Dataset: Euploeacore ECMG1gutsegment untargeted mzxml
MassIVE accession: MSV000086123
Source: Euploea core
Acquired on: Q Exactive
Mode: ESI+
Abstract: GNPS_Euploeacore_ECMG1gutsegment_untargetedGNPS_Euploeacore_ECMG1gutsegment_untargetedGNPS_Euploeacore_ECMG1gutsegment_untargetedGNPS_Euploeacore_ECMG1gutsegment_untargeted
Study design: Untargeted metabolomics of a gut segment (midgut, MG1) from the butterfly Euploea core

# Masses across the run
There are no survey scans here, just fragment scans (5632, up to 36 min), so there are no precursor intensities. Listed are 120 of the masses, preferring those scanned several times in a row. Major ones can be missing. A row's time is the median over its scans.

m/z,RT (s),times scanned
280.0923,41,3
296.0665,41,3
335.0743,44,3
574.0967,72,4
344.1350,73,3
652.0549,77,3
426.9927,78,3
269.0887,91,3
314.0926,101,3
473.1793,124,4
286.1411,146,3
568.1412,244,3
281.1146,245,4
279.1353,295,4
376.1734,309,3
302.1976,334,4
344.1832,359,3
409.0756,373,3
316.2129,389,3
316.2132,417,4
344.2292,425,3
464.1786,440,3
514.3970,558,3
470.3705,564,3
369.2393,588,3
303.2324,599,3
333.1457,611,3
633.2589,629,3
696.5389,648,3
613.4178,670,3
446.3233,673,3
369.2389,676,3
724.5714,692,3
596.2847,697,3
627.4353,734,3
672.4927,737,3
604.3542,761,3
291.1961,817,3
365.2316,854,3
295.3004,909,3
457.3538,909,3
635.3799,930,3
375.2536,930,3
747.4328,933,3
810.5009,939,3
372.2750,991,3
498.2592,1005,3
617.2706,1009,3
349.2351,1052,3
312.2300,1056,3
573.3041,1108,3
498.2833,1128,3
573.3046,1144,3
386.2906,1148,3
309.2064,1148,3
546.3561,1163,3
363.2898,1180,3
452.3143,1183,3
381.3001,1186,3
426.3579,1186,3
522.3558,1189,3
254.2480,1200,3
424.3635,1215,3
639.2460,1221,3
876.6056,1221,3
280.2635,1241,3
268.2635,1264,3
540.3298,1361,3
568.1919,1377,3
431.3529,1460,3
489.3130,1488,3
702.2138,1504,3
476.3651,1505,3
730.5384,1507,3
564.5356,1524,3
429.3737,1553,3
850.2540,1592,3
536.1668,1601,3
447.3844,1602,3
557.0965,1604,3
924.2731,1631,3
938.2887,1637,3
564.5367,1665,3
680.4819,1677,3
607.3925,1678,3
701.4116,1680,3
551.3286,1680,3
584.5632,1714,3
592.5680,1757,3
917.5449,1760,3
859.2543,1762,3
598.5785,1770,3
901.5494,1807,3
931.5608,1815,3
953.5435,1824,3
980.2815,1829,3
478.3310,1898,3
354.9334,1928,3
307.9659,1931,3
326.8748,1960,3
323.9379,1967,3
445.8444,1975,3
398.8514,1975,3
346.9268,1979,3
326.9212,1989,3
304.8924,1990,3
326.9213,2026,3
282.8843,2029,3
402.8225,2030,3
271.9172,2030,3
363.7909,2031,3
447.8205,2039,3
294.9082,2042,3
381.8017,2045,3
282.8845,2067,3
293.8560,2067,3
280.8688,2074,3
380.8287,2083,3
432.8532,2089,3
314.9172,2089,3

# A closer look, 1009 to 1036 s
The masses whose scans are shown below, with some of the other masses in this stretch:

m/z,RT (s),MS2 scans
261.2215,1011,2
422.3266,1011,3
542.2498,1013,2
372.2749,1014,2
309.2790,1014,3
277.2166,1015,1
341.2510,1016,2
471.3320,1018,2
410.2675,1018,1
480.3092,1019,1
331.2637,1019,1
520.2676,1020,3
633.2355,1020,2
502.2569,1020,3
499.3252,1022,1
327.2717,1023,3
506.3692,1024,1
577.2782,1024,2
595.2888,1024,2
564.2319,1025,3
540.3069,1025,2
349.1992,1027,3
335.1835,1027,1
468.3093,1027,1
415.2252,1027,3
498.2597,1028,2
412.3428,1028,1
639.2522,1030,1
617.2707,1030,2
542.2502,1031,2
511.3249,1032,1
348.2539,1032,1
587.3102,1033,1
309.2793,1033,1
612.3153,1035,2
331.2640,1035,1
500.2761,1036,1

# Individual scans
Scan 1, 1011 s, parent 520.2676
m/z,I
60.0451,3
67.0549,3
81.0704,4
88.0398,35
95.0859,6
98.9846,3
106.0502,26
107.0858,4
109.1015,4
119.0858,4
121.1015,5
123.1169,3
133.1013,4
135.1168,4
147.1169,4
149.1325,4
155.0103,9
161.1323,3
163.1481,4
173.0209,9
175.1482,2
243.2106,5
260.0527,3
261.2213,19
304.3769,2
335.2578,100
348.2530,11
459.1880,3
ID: Probably LPS 18:3, C24H42NO9P, as [M+H]+.
Peaks: 81.0704 = C6H9+; 88.0398 = C3H6NO2+; 95.0859 = C7H11+; 106.0502 = C3H8NO3+; 107.0858 = C8H11+; 109.1015 = C8H13+; 121.1015 = C9H13+; 155.0103 = C3H8O5P+; 173.0209 = C3H10O6P+; 243.2106 = C18H27+; 261.2213 = C18H29O+; 335.2578 = C21H35O3+ (C3H8NO6P lost); 348.2530 = C21H34NO3+ (C3H9O6P lost)

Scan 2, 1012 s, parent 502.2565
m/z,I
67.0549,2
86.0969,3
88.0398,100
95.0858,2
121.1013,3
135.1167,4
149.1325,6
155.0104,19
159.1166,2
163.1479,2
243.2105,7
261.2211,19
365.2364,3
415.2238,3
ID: A weak lead: LPS 18:3, C24H42NO9P, [M+H-H2O]+. This ion alone may not settle the call.
Peaks: 88.0398 = C3H6NO2+; 149.1325 = C11H17+; 155.0104 = C3H8O5P+; 243.2105 = C18H27+; 261.2211 = C18H29O+

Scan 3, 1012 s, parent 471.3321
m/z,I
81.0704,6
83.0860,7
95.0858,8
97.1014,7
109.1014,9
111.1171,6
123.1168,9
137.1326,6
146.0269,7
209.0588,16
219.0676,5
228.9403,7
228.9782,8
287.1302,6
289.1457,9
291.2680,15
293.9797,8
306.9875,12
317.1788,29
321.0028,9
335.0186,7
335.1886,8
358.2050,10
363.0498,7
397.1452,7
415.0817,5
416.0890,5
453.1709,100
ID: Mass differences fit C6H12O6 to 291.2680. Low-mass fragments fit 137.1326 C10H17+, 123.1168 C9H15+, 111.1171 C8H15+, 109.1014 C8H13+, 97.1014 C7H13+, 95.0858 C7H11+, 83.0860 C6H11+, 81.0704 C6H9+. Formula: undetermined. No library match.

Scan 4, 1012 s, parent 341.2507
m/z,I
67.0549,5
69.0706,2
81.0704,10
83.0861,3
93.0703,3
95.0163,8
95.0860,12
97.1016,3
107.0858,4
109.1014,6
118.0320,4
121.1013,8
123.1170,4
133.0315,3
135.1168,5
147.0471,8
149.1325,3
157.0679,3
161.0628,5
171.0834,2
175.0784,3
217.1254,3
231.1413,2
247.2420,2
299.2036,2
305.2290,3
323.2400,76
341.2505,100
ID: Mass differences fit H2O to 323.2400. Formula candidates: C20H37O2S+ 0.78. If C20H37O2S+: assigned ions: 323.2400 C20H35OS+, 161.0628 C7H13O2S+, 147.0471 C6H11O2S+, 135.1168 C10H15+, 123.1170 C9H15+, 121.1013 C9H13+, 109.1014 C8H13+, 107.0858 C8H11+, 97.1016 C7H13+, 95.0860 C7H11+, 95.0163 C2H7O2S+, 93.0703 C7H9+, 83.0861 C6H11+, 81.0704 C6H9+, 67.0549 C5H7+. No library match.

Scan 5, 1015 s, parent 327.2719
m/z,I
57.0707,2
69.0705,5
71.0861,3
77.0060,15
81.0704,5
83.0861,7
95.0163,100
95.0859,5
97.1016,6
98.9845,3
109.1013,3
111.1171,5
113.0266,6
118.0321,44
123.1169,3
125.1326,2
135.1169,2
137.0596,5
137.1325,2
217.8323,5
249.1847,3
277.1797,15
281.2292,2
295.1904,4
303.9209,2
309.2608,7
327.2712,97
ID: Low-mass fragments fit 97.1016 C7H13+, 83.0861 C6H11+, 81.0704 C6H9+. Formula: undetermined. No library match.

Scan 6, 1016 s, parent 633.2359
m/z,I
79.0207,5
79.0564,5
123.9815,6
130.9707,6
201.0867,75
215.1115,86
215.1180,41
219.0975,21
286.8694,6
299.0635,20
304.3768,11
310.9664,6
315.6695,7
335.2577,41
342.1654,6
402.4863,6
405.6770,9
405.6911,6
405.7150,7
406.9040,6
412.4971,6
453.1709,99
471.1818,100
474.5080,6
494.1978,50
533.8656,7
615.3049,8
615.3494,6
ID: Mass differences fit C6H10O5 to 471.1818, C6H12O6 to 453.1709. Formula: undetermined. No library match.

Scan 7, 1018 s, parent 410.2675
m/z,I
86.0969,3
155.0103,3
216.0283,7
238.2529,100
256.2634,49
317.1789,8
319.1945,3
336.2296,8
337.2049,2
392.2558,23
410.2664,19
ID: Lipid LPE O-14:1 (C19H40NO6P, [M+H]+); chains and positions are not fixed.
Peaks: 238.2529 = C16H32N+ (C3H9O6P lost); 256.2634 = C16H34NO+ (C3H7O5P lost); 336.2296 = C16H35NO4P+ (C3H6O2 lost); 392.2558 = C19H39NO5P+ (H2O lost); 410.2664 = C19H41NO6P+ precursor

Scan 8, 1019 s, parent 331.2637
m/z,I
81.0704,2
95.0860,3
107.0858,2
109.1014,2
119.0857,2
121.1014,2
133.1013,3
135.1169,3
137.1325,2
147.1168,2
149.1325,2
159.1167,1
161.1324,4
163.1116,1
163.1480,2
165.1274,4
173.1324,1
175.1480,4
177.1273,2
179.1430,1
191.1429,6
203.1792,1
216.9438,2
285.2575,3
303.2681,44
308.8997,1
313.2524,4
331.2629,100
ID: Composition C22H35O2+; not identified further.
Peaks: 81.0704 = C6H9+; 95.0860 = C7H11+; 107.0858 = C8H11+; 119.0857 = C9H11+; 133.1013 = C10H13+ (C12H22O2 lost); 135.1169 = C10H15+ (C12H20O2 lost); 147.1168 = C11H15+ (C11H20O2 lost); 149.1325 = C11H17+ (C11H18O2 lost); 161.1324 = C12H17+ (C10H18O2 lost); 163.1480 = C12H19+ (C10H16O2 lost); 165.1274 = C11H17O+ (C11H18O lost); 175.1480 = C13H19+ (C9H16O2 lost); 177.1273 = C12H17O+ (C10H18O lost); 191.1429 = C13H19O+ (C9H16O lost); 285.2575 = C21H33+ (CH2O2 lost); 303.2681 = C21H35O+ (CO lost); 313.2524 = C22H33O+ (H2O lost); 331.2629 = C22H35O2+ precursor

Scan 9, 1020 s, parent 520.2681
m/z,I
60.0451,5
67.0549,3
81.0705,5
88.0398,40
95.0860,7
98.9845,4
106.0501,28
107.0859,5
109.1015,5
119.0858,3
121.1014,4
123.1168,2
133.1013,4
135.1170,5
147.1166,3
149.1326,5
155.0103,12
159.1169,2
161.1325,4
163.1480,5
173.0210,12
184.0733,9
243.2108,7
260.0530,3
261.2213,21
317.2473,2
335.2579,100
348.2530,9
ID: Probably LPS 18:3, C24H42NO9P, as [M+H]+.
Peaks: 60.0451 = C2H6NO+; 81.0705 = C6H9+; 88.0398 = C3H6NO2+; 95.0860 = C7H11+; 98.9845 = H4O4P+; 106.0501 = C3H8NO3+; 107.0859 = C8H11+; 109.1015 = C8H13+; 121.1014 = C9H13+; 133.1013 = C10H13+; 135.1170 = C10H15+; 149.1326 = C11H17+; 155.0103 = C3H8O5P+; 163.1480 = C12H19+; 173.0210 = C3H10O6P+; 184.0733 = C5H15NO4P+; 243.2108 = C18H27+; 261.2213 = C18H29O+; 335.2579 = C21H35O3+ (C3H8NO6P lost); 348.2530 = C21H34NO3+ (C3H9O6P lost)

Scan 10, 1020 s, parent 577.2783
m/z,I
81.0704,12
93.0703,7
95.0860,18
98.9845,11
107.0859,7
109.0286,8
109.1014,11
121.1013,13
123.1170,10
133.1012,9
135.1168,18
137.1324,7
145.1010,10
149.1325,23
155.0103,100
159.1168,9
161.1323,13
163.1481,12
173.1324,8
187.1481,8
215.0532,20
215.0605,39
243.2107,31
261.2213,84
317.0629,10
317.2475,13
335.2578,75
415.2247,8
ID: Tentative composition C27H46O11P+.
Peaks: 81.0704 = C6H9+; 93.0703 = C7H9+; 95.0860 = C7H11+; 98.9845 = H4O4P+; 107.0859 = C8H11+; 109.0286 = C6H5O2+; 109.1014 = C8H13+; 121.1013 = C9H13+; 123.1170 = C9H15+; 133.1012 = C10H13+; 135.1168 = C10H15+; 137.1324 = C10H17+; 145.1010 = C11H13+; 149.1325 = C11H17+; 155.0103 = C3H8O5P+; 159.1168 = C12H15+; 161.1323 = C12H17+; 163.1481 = C12H19+; 173.1324 = C13H17+; 187.1481 = C14H19+; 243.2107 = C18H27+; 261.2213 = C18H29O+; 317.0629 = C9H18O10P+; 317.2475 = C21H33O2+; 335.2578 = C21H35O3+; 415.2247 = C21H36O6P+ (C6H10O5 lost)

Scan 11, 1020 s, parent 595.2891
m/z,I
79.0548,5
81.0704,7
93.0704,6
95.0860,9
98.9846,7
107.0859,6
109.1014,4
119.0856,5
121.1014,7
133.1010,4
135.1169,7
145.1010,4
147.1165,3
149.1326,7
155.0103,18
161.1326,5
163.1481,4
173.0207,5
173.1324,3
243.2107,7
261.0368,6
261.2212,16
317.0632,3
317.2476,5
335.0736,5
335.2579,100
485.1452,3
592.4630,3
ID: Probably LPI 18:3, C27H47O12P, as [M+H]+.
Peaks: 79.0548 = C6H7+; 81.0704 = C6H9+; 93.0704 = C7H9+; 95.0860 = C7H11+; 98.9846 = H4O4P+; 107.0859 = C8H11+; 119.0856 = C9H11+; 121.1014 = C9H13+; 135.1169 = C10H15+; 149.1326 = C11H17+; 155.0103 = C3H8O5P+; 161.1326 = C12H17+; 163.1481 = C12H19+; 173.0207 = C3H10O6P+; 243.2107 = C18H27+; 261.0368 = C6H14O9P+; 261.2212 = C18H29O+; 317.2476 = C21H33O2+; 335.0736 = C9H20O11P+; 335.2579 = C21H35O3+

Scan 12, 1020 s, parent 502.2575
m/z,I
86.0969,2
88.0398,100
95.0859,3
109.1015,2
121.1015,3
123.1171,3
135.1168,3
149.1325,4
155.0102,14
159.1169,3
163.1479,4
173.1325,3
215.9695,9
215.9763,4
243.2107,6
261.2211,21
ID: A weak lead: LPS 18:3, C24H42NO9P, [M+H-H2O]+. This ion alone may not settle the call.
Peaks: 88.0398 = C3H6NO2+; 155.0102 = C3H8O5P+; 243.2107 = C18H27+; 261.2211 = C18H29O+

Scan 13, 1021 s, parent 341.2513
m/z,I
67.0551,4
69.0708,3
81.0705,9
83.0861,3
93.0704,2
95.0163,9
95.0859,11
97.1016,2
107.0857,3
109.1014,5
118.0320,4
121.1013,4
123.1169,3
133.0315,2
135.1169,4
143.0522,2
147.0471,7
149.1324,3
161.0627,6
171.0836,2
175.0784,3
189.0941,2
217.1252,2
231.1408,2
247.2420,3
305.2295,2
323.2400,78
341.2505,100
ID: Mass differences fit H2O to 323.2400. Formula candidates: C20H37O2S+ 0.66. If C20H37O2S+: fragments: 323.2400 C20H35OS+, 175.0784 C8H15O2S+, 161.0627 C7H13O2S+, 147.0471 C6H11O2S+, 135.1169 C10H15+, 123.1169 C9H15+, 121.1013 C9H13+, 109.1014 C8H13+, 95.0859 C7H11+, 95.0163 C2H7O2S+, 83.0861 C6H11+, 81.0705 C6H9+, 67.0551 C5H7+. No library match.

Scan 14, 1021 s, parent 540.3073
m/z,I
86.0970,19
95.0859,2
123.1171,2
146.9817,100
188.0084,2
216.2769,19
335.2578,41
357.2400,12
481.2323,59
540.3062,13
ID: A weak lead: LPC 18:3, C26H48NO7P, [M+Na]+.
Peaks: 86.0970 = C5H12N+; 146.9817 = C2H5NaO4P+; 481.2323 = C23H39NaO7P+ (C3H9N lost); 540.3062 = C26H48NNaO7P+ precursor

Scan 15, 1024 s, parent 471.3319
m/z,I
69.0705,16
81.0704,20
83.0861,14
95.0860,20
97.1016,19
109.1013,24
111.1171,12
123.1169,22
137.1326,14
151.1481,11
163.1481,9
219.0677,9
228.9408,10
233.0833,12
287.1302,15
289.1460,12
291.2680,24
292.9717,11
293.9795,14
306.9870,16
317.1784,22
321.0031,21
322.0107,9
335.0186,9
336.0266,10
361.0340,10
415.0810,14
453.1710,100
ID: Mass differences fit C6H12O6 to 291.2680. Low-mass fragments fit 163.1481 C12H19+, 151.1481 C11H19+, 137.1326 C10H17+, 123.1169 C9H15+, 111.1171 C8H15+, 109.1013 C8H13+, 97.1016 C7H13+, 95.0860 C7H11+, 83.0861 C6H11+, 81.0704 C6H9+, 69.0705 C5H9+. Formula: undetermined. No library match.

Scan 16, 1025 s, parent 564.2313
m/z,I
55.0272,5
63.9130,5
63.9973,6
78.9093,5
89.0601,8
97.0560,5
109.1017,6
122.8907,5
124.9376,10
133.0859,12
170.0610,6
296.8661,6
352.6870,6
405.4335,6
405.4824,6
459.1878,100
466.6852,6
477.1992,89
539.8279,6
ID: Low-mass fragments fit 109.1017 C8H13+, 89.0601 C4H9O2+. Formula candidates: C24H38NO14+ 0.12. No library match.

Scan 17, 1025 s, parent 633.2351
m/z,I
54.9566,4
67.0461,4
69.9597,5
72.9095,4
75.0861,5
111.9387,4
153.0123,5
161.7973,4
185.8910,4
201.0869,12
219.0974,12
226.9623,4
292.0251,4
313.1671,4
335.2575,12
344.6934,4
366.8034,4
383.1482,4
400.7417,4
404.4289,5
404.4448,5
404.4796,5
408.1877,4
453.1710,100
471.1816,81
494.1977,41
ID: Mass differences fit C6H10O5 to 471.1816, C6H12O6 to 453.1710. Formula: undetermined. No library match.

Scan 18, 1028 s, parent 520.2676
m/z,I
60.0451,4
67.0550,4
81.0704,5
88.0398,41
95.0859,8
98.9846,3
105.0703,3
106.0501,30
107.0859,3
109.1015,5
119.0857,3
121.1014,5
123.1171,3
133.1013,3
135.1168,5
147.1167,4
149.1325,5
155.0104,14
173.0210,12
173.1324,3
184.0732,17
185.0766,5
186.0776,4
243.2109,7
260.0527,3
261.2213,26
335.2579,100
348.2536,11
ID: Probably LPS 18:3, C24H42NO9P, as [M+H]+.
Peaks: 81.0704 = C6H9+; 88.0398 = C3H6NO2+; 95.0859 = C7H11+; 106.0501 = C3H8NO3+; 109.1015 = C8H13+; 121.1014 = C9H13+; 135.1168 = C10H15+; 147.1167 = C11H15+; 149.1325 = C11H17+; 155.0104 = C3H8O5P+; 173.0210 = C3H10O6P+; 184.0732 = C5H15NO4P+; 243.2109 = C18H27+; 261.2213 = C18H29O+; 335.2579 = C21H35O3+ (C3H8NO6P lost); 348.2536 = C21H34NO3+ (C3H9O6P lost)

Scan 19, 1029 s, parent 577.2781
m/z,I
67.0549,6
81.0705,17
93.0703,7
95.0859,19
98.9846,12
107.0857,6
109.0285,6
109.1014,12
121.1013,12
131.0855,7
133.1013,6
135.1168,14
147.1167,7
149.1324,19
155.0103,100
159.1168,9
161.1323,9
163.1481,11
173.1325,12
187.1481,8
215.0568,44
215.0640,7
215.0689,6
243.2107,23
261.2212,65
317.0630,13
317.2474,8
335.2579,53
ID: Tentative composition C27H46O11P+.
Peaks: 67.0549 = C5H7+; 81.0705 = C6H9+; 93.0703 = C7H9+; 95.0859 = C7H11+; 98.9846 = H4O4P+; 107.0857 = C8H11+; 109.0285 = C6H5O2+; 109.1014 = C8H13+; 121.1013 = C9H13+; 131.0855 = C10H11+; 133.1013 = C10H13+; 135.1168 = C10H15+; 147.1167 = C11H15+; 149.1324 = C11H17+; 155.0103 = C3H8O5P+; 159.1168 = C12H15+; 161.1323 = C12H17+; 163.1481 = C12H19+; 173.1325 = C13H17+; 187.1481 = C14H19+; 215.0689 = C6H16O6P+; 243.2107 = C18H27+; 261.2212 = C18H29O+; 317.0630 = C9H18O10P+; 317.2474 = C21H33O2+; 335.2579 = C21H35O3+

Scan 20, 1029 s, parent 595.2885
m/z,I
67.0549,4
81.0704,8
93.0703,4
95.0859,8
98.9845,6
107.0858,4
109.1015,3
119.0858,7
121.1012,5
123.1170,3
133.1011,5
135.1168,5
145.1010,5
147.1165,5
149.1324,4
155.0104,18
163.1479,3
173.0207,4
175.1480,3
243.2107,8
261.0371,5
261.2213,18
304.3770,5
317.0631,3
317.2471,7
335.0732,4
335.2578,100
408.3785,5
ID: Probably LPI 18:3, C27H47O12P, as [M+H]+.
Peaks: 67.0549 = C5H7+; 81.0704 = C6H9+; 95.0859 = C7H11+; 98.9845 = H4O4P+; 119.0858 = C9H11+; 121.1012 = C9H13+; 133.1011 = C10H13+; 135.1168 = C10H15+; 145.1010 = C11H13+; 147.1165 = C11H15+; 149.1324 = C11H17+; 155.0104 = C3H8O5P+; 173.0207 = C3H10O6P+; 243.2107 = C18H27+; 261.0371 = C6H14O9P+; 261.2213 = C18H29O+; 317.2471 = C21H33O2+; 335.0732 = C9H20O11P+; 335.2578 = C21H35O3+

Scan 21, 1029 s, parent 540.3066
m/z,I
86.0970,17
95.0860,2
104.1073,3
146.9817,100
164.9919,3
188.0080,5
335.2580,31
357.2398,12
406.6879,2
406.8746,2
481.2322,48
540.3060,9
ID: A weak lead: LPC 18:3, C26H48NO7P, [M+Na]+.
Peaks: 86.0970 = C5H12N+; 146.9817 = C2H5NaO4P+; 188.0080 = C4H8NNaO4P+; 335.2580 = C21H35O3+; 481.2322 = C23H39NaO7P+ (C3H9N lost); 540.3060 = C26H48NNaO7P+ precursor

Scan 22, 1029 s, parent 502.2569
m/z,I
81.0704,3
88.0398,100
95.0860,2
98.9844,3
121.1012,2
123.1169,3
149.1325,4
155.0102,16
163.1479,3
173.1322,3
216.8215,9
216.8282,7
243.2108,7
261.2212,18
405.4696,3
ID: A weak lead: LPS 18:3, C24H42NO9P, [M+H-H2O]+. This ion alone may not settle the call.
Peaks: 88.0398 = C3H6NO2+; 155.0102 = C3H8O5P+; 243.2108 = C18H27+; 261.2212 = C18H29O+

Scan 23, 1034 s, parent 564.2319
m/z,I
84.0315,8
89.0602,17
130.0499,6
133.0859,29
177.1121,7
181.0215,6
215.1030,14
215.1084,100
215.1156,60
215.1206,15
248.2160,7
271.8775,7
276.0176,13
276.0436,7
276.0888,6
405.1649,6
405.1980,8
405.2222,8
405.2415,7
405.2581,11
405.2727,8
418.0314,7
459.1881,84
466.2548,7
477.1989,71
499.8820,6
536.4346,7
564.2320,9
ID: Low-mass fragments fit 130.0499 C5H8NO3+, 89.0602 C4H9O2+. Possible markers: 89.0602 (polyethylene glycol unit). Formula: undetermined. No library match.

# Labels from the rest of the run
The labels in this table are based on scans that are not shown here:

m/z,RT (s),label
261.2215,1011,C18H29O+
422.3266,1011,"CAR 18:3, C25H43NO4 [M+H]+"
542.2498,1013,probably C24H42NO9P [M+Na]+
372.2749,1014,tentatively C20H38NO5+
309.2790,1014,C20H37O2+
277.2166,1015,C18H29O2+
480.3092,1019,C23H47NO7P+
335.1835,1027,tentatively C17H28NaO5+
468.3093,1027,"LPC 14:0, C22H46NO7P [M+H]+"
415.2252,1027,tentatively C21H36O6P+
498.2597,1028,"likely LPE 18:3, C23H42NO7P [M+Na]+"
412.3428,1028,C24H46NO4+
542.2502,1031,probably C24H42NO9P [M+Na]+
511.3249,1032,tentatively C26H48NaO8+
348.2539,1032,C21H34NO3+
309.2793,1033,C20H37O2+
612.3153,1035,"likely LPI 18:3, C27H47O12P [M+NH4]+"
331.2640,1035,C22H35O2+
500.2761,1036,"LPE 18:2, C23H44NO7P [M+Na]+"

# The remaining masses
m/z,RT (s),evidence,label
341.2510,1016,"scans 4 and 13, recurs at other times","unknown (perhaps background, or a peak's tail)"
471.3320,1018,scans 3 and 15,unknown
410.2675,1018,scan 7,"LPE O-14:1, C19H40NO6P [M+H]+"
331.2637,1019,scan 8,C22H35O2+
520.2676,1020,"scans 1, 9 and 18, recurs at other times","likely LPS 18:3, C24H42NO9P [M+H]+ (perhaps background, or a peak's tail)"
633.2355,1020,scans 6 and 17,unknown
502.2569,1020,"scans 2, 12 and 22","tentatively LPS 18:3, C24H42NO9P [M+H-H2O]+"
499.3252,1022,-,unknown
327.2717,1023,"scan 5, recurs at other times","unknown (perhaps background, or a peak's tail)"
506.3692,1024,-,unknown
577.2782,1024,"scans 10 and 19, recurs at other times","tentatively C27H46O11P+ (perhaps background, or a peak's tail)"
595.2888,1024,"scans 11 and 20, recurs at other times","likely LPI 18:3, C27H47O12P [M+H]+ (perhaps background, or a peak's tail)"
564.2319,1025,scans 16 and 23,unknown
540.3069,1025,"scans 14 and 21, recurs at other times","tentatively LPC 18:3, C26H48NO7P [M+Na]+ (perhaps background, or a peak's tail)"
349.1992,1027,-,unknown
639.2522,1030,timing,probably [M+2Na-H]+ of the molecule that gives 612.3153 (likely LPI 18:3)
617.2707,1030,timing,probably [M+Na]+ of the molecule that gives 612.3153 (likely LPI 18:3)
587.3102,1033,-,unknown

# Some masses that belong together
- At 1035 s, 3 masses probably come from one molecule, likely LPI 18:3 (C27H47O12P): 612.3153 [M+NH4]+, 617.2707 [M+Na]+ and 639.2522 [M+2Na-H]+.